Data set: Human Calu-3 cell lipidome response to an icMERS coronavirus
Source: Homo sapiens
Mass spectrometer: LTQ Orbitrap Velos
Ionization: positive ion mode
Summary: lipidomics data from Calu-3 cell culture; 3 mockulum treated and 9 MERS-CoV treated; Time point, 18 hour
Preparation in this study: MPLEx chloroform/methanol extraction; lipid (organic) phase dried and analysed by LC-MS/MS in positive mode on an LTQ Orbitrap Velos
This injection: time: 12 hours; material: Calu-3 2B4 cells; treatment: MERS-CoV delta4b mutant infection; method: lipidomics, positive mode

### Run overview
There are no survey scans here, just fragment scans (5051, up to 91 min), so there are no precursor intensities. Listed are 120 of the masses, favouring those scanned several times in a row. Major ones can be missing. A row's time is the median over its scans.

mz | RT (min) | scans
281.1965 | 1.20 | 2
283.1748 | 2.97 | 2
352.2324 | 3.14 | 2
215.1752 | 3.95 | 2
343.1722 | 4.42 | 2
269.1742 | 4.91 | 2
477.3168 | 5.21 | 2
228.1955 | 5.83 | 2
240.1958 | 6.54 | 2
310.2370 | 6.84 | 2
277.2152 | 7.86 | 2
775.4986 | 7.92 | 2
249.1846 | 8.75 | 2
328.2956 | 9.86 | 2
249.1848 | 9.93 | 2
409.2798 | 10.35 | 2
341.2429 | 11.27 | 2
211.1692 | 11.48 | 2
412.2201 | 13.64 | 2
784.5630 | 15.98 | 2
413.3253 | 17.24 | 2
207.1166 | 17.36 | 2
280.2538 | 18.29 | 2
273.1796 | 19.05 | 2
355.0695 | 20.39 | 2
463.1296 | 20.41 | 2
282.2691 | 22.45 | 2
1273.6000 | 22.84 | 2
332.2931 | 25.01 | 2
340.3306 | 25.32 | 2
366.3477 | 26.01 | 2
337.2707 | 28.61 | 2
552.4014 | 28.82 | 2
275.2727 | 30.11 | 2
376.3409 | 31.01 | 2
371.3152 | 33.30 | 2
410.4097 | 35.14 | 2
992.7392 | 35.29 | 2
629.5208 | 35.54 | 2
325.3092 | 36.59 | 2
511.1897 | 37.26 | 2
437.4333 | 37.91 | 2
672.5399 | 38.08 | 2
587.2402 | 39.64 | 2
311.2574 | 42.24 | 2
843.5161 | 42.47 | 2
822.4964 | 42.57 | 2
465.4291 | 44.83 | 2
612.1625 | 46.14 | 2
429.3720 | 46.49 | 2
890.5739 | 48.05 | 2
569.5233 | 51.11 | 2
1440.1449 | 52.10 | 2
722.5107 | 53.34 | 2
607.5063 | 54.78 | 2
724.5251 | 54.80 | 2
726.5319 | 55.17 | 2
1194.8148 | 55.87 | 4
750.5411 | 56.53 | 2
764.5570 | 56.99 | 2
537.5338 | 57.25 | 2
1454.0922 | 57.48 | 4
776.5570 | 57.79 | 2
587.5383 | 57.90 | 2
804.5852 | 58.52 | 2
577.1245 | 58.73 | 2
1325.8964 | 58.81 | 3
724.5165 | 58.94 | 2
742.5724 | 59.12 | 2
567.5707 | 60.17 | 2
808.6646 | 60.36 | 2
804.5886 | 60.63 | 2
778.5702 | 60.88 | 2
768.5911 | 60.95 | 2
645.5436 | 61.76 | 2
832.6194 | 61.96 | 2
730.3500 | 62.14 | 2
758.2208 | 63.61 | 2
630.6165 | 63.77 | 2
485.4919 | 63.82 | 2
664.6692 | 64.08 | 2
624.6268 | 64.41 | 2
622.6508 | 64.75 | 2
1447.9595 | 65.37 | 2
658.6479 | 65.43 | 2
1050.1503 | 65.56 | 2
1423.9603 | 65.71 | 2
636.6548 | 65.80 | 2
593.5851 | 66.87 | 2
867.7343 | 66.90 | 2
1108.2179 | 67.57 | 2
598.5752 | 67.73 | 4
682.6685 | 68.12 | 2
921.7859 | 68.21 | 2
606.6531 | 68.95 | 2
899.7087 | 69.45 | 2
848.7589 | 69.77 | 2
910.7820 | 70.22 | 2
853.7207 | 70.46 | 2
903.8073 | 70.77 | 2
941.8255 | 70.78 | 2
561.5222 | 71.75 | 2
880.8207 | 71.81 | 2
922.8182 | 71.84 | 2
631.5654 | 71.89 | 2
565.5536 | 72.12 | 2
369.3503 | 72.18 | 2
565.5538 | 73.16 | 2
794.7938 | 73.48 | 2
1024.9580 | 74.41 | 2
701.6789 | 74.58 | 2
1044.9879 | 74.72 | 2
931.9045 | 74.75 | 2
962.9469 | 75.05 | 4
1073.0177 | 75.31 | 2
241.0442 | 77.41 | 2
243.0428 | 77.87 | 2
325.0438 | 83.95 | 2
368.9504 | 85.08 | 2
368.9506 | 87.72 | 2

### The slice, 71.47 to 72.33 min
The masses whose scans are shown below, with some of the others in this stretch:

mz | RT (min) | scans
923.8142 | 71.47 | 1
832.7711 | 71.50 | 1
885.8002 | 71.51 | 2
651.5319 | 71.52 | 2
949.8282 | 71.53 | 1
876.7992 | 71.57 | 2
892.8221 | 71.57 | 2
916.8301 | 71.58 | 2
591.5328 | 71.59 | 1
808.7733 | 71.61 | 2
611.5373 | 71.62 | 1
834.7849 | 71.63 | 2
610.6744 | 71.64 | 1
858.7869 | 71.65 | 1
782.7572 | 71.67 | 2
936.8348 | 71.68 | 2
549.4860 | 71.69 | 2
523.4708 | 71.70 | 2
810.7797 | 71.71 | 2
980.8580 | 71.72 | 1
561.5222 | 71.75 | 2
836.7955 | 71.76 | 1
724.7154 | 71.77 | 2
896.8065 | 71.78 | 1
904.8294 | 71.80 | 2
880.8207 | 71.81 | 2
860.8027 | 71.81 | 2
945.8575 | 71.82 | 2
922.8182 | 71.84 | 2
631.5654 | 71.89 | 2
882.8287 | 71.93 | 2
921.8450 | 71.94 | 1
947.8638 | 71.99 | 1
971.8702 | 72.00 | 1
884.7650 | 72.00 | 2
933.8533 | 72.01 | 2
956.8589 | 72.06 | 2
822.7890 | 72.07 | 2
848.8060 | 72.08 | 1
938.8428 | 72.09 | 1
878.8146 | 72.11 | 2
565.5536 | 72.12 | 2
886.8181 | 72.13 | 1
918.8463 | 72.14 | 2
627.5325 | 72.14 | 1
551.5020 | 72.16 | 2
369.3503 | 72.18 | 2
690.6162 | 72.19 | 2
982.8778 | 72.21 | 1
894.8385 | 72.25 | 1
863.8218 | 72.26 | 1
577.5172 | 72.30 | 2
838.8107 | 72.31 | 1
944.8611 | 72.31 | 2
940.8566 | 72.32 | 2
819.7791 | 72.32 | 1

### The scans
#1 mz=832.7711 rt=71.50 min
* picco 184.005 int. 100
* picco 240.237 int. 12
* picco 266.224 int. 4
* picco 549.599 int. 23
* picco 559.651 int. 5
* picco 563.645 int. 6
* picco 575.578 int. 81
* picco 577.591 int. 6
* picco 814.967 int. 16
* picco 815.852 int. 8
Tentative composition C53H102NO5+. A better scan would help confirm this.

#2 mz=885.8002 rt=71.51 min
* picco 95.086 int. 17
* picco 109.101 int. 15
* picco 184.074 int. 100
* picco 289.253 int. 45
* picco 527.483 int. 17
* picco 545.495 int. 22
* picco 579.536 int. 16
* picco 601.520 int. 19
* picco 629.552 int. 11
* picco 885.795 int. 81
Low-mass fragments fit 109.101 C8H13+, 95.086 C7H11+. No formula scored well. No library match.

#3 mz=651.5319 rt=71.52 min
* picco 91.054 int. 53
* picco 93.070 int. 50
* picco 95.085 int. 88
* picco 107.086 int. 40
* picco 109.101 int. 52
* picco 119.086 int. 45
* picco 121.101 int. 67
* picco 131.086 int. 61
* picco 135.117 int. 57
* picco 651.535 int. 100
Ion formula C43H71O4+; adduct and structure open. Estimated probability 0.90. Likely class: Glycerolipids.
Fragment ions: 91.054 C7H7+ | 93.070 C7H9+ | 95.085 C7H11+ | 107.086 C8H11+ | 109.101 C8H13+ | 119.086 C9H11+ | 121.101 C9H13+ | 131.086 C10H11+ | 135.117 C10H15+ | 651.535 C43H71O4+ precursor

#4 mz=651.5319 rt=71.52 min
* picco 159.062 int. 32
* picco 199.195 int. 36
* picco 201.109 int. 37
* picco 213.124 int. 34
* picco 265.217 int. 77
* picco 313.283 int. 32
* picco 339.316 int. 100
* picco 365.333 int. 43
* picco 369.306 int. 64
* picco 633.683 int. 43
Tentative composition C43H71O4+. A better scan would help confirm this. Some main peaks are unassigned, so the spectrum may be mixed.

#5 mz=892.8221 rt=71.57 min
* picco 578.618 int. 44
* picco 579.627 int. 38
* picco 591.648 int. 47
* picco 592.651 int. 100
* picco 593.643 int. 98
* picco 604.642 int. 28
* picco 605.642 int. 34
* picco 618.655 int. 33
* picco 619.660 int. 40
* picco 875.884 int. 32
Tentative composition C56H108NO6+. The selected precursor is its M+2 isotope peak.

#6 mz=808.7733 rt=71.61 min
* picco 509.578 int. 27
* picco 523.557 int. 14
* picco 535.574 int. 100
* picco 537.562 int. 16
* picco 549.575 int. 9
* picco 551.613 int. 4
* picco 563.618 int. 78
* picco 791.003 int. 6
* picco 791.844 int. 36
Tentative composition C51H102NO5+. A better scan would help confirm this.

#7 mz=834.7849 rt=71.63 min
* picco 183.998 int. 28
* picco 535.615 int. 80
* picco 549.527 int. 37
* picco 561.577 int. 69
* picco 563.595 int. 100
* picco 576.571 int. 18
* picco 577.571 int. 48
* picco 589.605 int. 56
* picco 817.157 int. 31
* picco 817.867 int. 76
Tentative composition C53H104NO5+. A better scan would help confirm this.

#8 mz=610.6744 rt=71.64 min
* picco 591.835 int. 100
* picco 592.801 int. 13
Likely inorganic or metal-containing ion. A better scan would help confirm this. Estimated probability 0.76.

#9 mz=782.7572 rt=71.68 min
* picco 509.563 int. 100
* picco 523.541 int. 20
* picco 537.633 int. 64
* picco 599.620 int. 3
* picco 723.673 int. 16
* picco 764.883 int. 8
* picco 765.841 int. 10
Tentative composition C49H100NO5+. A better scan would help confirm this.

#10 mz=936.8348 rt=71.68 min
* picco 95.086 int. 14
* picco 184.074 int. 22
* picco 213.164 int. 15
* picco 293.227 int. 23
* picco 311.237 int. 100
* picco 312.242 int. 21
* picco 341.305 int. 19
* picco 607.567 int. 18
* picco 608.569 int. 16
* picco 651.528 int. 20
Tentative composition C61H110NO5+.
Fragment ions: 95.086 C7H11+ | 213.164 C16H21+ | 293.227 C22H29+ | 311.237 C22H31O+ | 341.305 C21H41O3+ | 607.567 C39H75O4+

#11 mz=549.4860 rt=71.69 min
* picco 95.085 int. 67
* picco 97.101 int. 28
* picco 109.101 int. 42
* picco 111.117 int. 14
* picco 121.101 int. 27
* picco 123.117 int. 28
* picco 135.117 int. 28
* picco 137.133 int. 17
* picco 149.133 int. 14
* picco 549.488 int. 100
Ion formula C35H65O4+; adduct and structure open. Estimated probability 0.99. Likely class: Glycerolipids.
Fragment ions: 95.085 C7H11+ | 97.101 C7H13+ | 109.101 C8H13+ | 111.117 C8H15+ | 121.101 C9H13+ | 123.117 C9H15+ | 135.117 C10H15+ | 137.133 C10H17+ | 149.133 C11H17+ | 549.488 C35H65O4+ precursor

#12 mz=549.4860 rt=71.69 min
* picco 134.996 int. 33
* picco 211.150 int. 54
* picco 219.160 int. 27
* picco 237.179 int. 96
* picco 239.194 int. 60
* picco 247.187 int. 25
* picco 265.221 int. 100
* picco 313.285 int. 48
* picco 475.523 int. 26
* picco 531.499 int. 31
Ion formula C35H65O4+; adduct and structure open. A better scan would help confirm this. Some main peaks are unassigned, so the spectrum may be mixed.

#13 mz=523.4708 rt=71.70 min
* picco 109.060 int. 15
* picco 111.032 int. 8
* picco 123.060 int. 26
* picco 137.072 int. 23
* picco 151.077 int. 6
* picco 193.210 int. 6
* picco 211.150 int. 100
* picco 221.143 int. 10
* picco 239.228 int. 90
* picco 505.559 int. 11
Ion formula C33H63O4+; adduct and structure open. A better scan would help confirm this.

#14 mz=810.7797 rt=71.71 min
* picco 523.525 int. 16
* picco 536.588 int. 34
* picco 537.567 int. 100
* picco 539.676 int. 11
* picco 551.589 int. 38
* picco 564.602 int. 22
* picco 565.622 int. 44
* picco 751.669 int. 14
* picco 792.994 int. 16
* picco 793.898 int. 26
Tentative composition C51H102NO5+. The selected precursor is its M+2 isotope peak.

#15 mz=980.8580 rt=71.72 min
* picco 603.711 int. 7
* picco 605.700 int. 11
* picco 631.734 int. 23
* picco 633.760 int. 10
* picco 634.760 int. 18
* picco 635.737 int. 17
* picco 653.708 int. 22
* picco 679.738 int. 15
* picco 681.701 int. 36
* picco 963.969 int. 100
Tentative composition C63H114NO6+. A better scan would help confirm this.

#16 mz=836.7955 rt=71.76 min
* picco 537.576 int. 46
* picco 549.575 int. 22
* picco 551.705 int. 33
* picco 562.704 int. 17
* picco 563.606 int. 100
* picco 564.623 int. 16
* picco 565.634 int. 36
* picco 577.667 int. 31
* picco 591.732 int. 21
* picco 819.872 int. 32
Tentative composition C53H104NO5+. The selected precursor is its M+2 isotope peak.

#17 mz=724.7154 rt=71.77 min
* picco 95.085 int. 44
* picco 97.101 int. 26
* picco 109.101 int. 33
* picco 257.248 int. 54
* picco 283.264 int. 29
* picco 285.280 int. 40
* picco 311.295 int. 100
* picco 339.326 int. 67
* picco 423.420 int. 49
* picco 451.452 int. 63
[M+NH4]+ of C46H90O4; a weak lead is 2-hexadecanoyloxytetradecyl hexadecanoate, CCCCCCCCCCCCCCCC(=O)OCC(CCCCCCCCCCCC)OC(=O)CCCCCCCCCCCCCCC or something close to it. Estimated probability 0.51.
Fragment ions: 95.085 C7H11+ | 97.101 C7H13+ | 109.101 C8H13+ | 257.248 C16H33O2+ | 283.264 C18H35O2+ | 285.280 C18H37O2+ | 311.295 C20H39O2+ | 339.326 C22H43O2+ | 423.420 C28H55O2+ | 451.452 C30H59O2+

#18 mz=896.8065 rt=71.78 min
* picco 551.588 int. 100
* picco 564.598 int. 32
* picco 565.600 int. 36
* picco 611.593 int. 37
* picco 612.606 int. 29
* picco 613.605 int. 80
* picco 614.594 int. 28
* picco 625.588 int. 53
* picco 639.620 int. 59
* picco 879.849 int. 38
Tentative composition C58H106NO5+. A better scan would help confirm this.

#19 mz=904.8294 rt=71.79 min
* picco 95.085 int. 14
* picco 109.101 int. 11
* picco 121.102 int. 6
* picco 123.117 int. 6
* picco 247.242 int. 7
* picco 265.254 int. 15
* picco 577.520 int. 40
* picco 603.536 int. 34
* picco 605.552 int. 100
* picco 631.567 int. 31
[M+NH4]+ of TG 54:2, C57H106O6 (rule-based lipid annotation).
Fragment ions: 95.085 C7H11+ | 109.101 C8H13+ | 121.102 C9H13+ | 123.117 C9H15+ | 247.242 C18H31+ | 265.254 C18H33O+ | 577.520 C37H69O4+ | 603.536 C39H71O4+ | 605.552 C39H73O4+ | 631.567 C41H75O4+

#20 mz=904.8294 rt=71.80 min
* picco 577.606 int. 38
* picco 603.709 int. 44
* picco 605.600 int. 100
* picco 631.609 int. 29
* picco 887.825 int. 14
Ion formula C57H110NO6+; adduct and structure open. A better scan would help confirm this.

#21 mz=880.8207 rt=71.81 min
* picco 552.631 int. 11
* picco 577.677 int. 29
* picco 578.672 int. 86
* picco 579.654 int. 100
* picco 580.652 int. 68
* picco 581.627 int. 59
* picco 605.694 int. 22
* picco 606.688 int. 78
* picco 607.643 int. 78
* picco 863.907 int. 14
Tentative composition C55H108NO6+. The selected precursor is its M+2 isotope peak.

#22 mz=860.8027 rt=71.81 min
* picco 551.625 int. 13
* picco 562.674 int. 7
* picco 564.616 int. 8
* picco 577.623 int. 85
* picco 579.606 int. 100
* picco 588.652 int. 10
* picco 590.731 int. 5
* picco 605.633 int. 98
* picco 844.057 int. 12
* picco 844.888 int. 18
Tentative composition C55H106NO5+. A better scan would help confirm this.

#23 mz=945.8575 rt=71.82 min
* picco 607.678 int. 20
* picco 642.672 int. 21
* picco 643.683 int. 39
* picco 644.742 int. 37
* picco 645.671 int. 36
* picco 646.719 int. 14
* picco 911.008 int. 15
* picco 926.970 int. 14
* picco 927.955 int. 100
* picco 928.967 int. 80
Tentative composition C59H113N2O6+. Another ion of the same compound would help confirm this.

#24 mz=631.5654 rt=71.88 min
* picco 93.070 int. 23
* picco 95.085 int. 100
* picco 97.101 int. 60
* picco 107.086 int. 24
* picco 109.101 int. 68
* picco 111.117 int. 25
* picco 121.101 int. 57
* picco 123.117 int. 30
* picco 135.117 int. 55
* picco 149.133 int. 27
Ion formula C41H75O4+; adduct and structure open. Estimated probability 0.99. Likely class: Glycerolipids.
Fragment ions: 93.070 C7H9+ | 95.085 C7H11+ | 97.101 C7H13+ | 107.086 C8H11+ | 109.101 C8H13+ | 111.117 C8H15+ | 121.101 C9H13+ | 123.117 C9H15+ | 135.117 C10H15+ | 149.133 C11H17+

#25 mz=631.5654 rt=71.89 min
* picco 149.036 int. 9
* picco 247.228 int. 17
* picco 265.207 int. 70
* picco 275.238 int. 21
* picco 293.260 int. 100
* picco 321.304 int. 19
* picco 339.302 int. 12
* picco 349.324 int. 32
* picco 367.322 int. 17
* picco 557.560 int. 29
Ion formula C41H75O4+; adduct and structure open. A better scan would help confirm this. Some main peaks are unassigned, so the spectrum may be mixed.

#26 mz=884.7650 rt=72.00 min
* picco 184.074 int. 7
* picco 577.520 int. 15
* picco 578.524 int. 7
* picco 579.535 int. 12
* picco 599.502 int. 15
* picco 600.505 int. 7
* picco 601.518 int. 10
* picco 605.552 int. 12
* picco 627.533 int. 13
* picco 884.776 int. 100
Lipid: TG 53:5 (C56H98O6, [M+NH4]+).
Fragment ions: 577.520 C37H69O4+ | 579.535 C37H71O4+ | 601.518 C39H69O4+ | 605.552 C39H73O4+ | 627.533 C41H71O4+ | 884.776 C56H102NO6+ precursor

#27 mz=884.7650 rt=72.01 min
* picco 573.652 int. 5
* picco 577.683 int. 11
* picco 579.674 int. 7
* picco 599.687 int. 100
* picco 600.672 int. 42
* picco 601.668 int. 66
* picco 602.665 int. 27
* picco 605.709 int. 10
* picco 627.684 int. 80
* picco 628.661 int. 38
Tentative composition C56H102NO6+. A better scan would help confirm this.

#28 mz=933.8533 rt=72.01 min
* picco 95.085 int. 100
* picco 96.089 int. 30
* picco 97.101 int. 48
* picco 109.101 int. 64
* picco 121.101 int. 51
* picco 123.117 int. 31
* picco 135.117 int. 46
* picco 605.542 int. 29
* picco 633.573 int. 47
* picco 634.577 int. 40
Low-mass fragments fit 135.117 C10H15+, 123.117 C9H15+, 121.101 C9H13+, 109.101 C8H13+, 97.101 C7H13+, 95.085 C7H11+. No formula scored well. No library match.

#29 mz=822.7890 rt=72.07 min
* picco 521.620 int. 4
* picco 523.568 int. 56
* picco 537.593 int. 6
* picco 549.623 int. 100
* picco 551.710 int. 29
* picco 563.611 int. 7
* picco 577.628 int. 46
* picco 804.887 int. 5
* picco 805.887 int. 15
Tentative composition C52H104NO5+. Estimated probability 0.75.
Fragment ions: 577.628 C40H81O+
Structure candidates for C52H103NO5 [M+H]+, most likely first: CCCCCCCCC(CCCCCCCC)OC(=O)CCCCCCCN(CCO)CCCCCCCC(=O)OC(CCCCCCCC)CCCCCCCC (0.10) | CCCCCCCCC(CCCCCC)COC(=O)CCCCCCCN(CCCCO)CCCCCCCC(=O)OCC(CCCCCC)CCCCCCCC (0.03) | none of these (0.87)

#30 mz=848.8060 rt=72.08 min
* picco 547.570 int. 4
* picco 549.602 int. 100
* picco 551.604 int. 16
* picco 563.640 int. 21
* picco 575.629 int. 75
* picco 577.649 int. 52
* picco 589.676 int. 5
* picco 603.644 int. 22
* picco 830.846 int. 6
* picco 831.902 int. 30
Tentative composition C54H106NO5+. A better scan would help confirm this.

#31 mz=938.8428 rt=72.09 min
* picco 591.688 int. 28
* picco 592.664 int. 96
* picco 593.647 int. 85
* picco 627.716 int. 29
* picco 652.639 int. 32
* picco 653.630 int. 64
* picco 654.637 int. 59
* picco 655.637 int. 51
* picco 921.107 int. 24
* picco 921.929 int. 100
Tentative composition C61H110NO5+. The selected precursor is its M+2 isotope peak.

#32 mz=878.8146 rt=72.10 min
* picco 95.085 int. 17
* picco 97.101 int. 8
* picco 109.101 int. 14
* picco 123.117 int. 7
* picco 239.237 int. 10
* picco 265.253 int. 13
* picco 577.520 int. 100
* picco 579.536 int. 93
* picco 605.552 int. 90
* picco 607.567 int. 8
[M+NH4]+ of TG 52:1, C55H104O6 (rule-based lipid annotation).
Fragment ions: 95.085 C7H11+ | 97.101 C7H13+ | 109.101 C8H13+ | 123.117 C9H15+ | 239.237 C16H31O+ | 265.253 C18H33O+ | 577.520 C37H69O4+ | 579.536 C37H71O4+ | 605.552 C39H73O4+ | 607.567 C39H75O4+

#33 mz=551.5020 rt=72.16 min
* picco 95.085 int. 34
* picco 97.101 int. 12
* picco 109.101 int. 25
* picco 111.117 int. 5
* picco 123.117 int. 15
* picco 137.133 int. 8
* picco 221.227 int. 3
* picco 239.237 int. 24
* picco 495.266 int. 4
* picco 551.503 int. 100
Ion formula C35H67O4+; adduct and structure open. Estimated probability 1.00. Likely class: Glycerolipids.
Fragment ions: 95.085 C7H11+ | 97.101 C7H13+ | 109.101 C8H13+ | 111.117 C8H15+ | 123.117 C9H15+ | 137.133 C10H17+ | 221.227 C16H29+ | 239.237 C16H31O+ | 551.503 C35H67O4+ precursor

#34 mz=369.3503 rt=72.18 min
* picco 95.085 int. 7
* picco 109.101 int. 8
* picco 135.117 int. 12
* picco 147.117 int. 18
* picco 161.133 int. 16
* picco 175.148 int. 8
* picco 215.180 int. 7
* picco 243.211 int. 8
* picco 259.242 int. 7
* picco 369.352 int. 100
Ion formula C27H45+; adduct and structure open. Estimated probability 1.00. Likely class: Steroids and steroid derivatives.
Fragment ions: 95.085 C7H11+ | 109.101 C8H13+ | 135.117 C10H15+ | 147.117 C11H15+ | 161.133 C12H17+ | 175.148 C13H19+ (C14H26 lost) | 215.180 C16H23+ (C11H22 lost) | 243.211 C18H27+ (C9H18 lost) | 259.242 C19H31+ (C8H14 lost) | 369.352 C27H45+ precursor

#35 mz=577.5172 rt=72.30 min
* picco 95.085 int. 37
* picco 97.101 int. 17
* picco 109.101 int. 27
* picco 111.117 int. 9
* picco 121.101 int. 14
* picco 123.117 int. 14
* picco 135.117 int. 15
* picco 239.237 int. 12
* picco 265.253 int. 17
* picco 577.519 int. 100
Ion formula C37H69O4+; adduct and structure open. Estimated probability 1.00. Likely class: Glycerolipids.
Fragment ions: 95.085 C7H11+ | 97.101 C7H13+ | 109.101 C8H13+ | 111.117 C8H15+ | 121.101 C9H13+ | 123.117 C9H15+ | 135.117 C10H15+ | 239.237 C16H31O+ | 265.253 C18H33O+ | 577.519 C37H69O4+ precursor

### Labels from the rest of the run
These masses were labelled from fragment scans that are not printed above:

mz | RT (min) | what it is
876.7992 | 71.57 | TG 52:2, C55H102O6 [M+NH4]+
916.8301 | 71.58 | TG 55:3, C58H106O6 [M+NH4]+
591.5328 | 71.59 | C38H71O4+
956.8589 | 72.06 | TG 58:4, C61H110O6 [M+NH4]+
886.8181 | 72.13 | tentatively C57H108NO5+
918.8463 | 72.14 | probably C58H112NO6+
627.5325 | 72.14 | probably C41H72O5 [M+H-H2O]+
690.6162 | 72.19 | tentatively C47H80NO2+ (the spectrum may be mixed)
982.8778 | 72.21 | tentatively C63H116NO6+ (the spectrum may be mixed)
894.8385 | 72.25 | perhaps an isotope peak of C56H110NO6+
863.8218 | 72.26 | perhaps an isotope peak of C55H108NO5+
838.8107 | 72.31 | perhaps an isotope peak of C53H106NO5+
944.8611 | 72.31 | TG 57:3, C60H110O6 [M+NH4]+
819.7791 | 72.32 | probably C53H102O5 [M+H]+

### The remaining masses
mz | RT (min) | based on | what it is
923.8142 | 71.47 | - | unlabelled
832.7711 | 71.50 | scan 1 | tentatively C53H102NO5+
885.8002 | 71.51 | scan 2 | unlabelled
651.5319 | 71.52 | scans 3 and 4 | C43H71O4+
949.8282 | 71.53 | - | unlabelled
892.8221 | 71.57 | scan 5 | perhaps an isotope peak of C56H108NO6+
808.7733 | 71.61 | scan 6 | tentatively C51H102NO5+
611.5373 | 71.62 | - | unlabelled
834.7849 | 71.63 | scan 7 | tentatively C53H104NO5+
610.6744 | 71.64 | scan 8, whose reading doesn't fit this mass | unlabelled
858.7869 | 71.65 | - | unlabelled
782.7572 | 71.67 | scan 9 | tentatively C49H100NO5+
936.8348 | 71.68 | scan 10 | tentatively C61H110NO5+
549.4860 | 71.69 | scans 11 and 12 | C35H65O4+
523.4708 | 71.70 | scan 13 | probably C33H63O4+
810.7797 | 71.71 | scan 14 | perhaps an isotope peak of C51H102NO5+
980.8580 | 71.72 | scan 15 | tentatively C63H114NO6+
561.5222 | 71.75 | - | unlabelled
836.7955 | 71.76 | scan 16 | perhaps an isotope peak of C53H104NO5+
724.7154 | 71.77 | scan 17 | tentatively 2-hexadecanoyloxytetradecyl hexadecanoate or an isomer, C46H90O4 [M+NH4]+
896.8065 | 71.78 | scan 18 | tentatively C58H106NO5+
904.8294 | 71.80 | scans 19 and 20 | TG 54:2, C57H106O6 [M+NH4]+
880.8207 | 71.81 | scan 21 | perhaps an isotope peak of C55H108NO6+
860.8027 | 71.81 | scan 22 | tentatively C55H106NO5+
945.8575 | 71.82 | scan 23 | tentatively C59H113N2O6+
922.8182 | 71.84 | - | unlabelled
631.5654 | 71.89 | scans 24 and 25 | C41H75O4+
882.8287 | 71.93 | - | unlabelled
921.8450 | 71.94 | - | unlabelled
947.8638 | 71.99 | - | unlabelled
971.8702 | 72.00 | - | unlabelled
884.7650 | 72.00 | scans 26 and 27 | TG 53:5, C56H98O6 [M+NH4]+
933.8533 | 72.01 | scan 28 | unlabelled
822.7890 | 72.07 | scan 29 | tentatively C52H104NO5+
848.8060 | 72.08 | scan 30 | tentatively C54H106NO5+
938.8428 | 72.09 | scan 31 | perhaps an isotope peak of C61H110NO5+
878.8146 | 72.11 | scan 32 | TG 52:1, C55H104O6 [M+NH4]+
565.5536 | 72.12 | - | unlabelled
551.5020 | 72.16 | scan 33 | C35H67O4+
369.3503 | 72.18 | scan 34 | C27H45+
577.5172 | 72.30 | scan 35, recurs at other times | C37H69O4+ (perhaps background, or a peak's tail)
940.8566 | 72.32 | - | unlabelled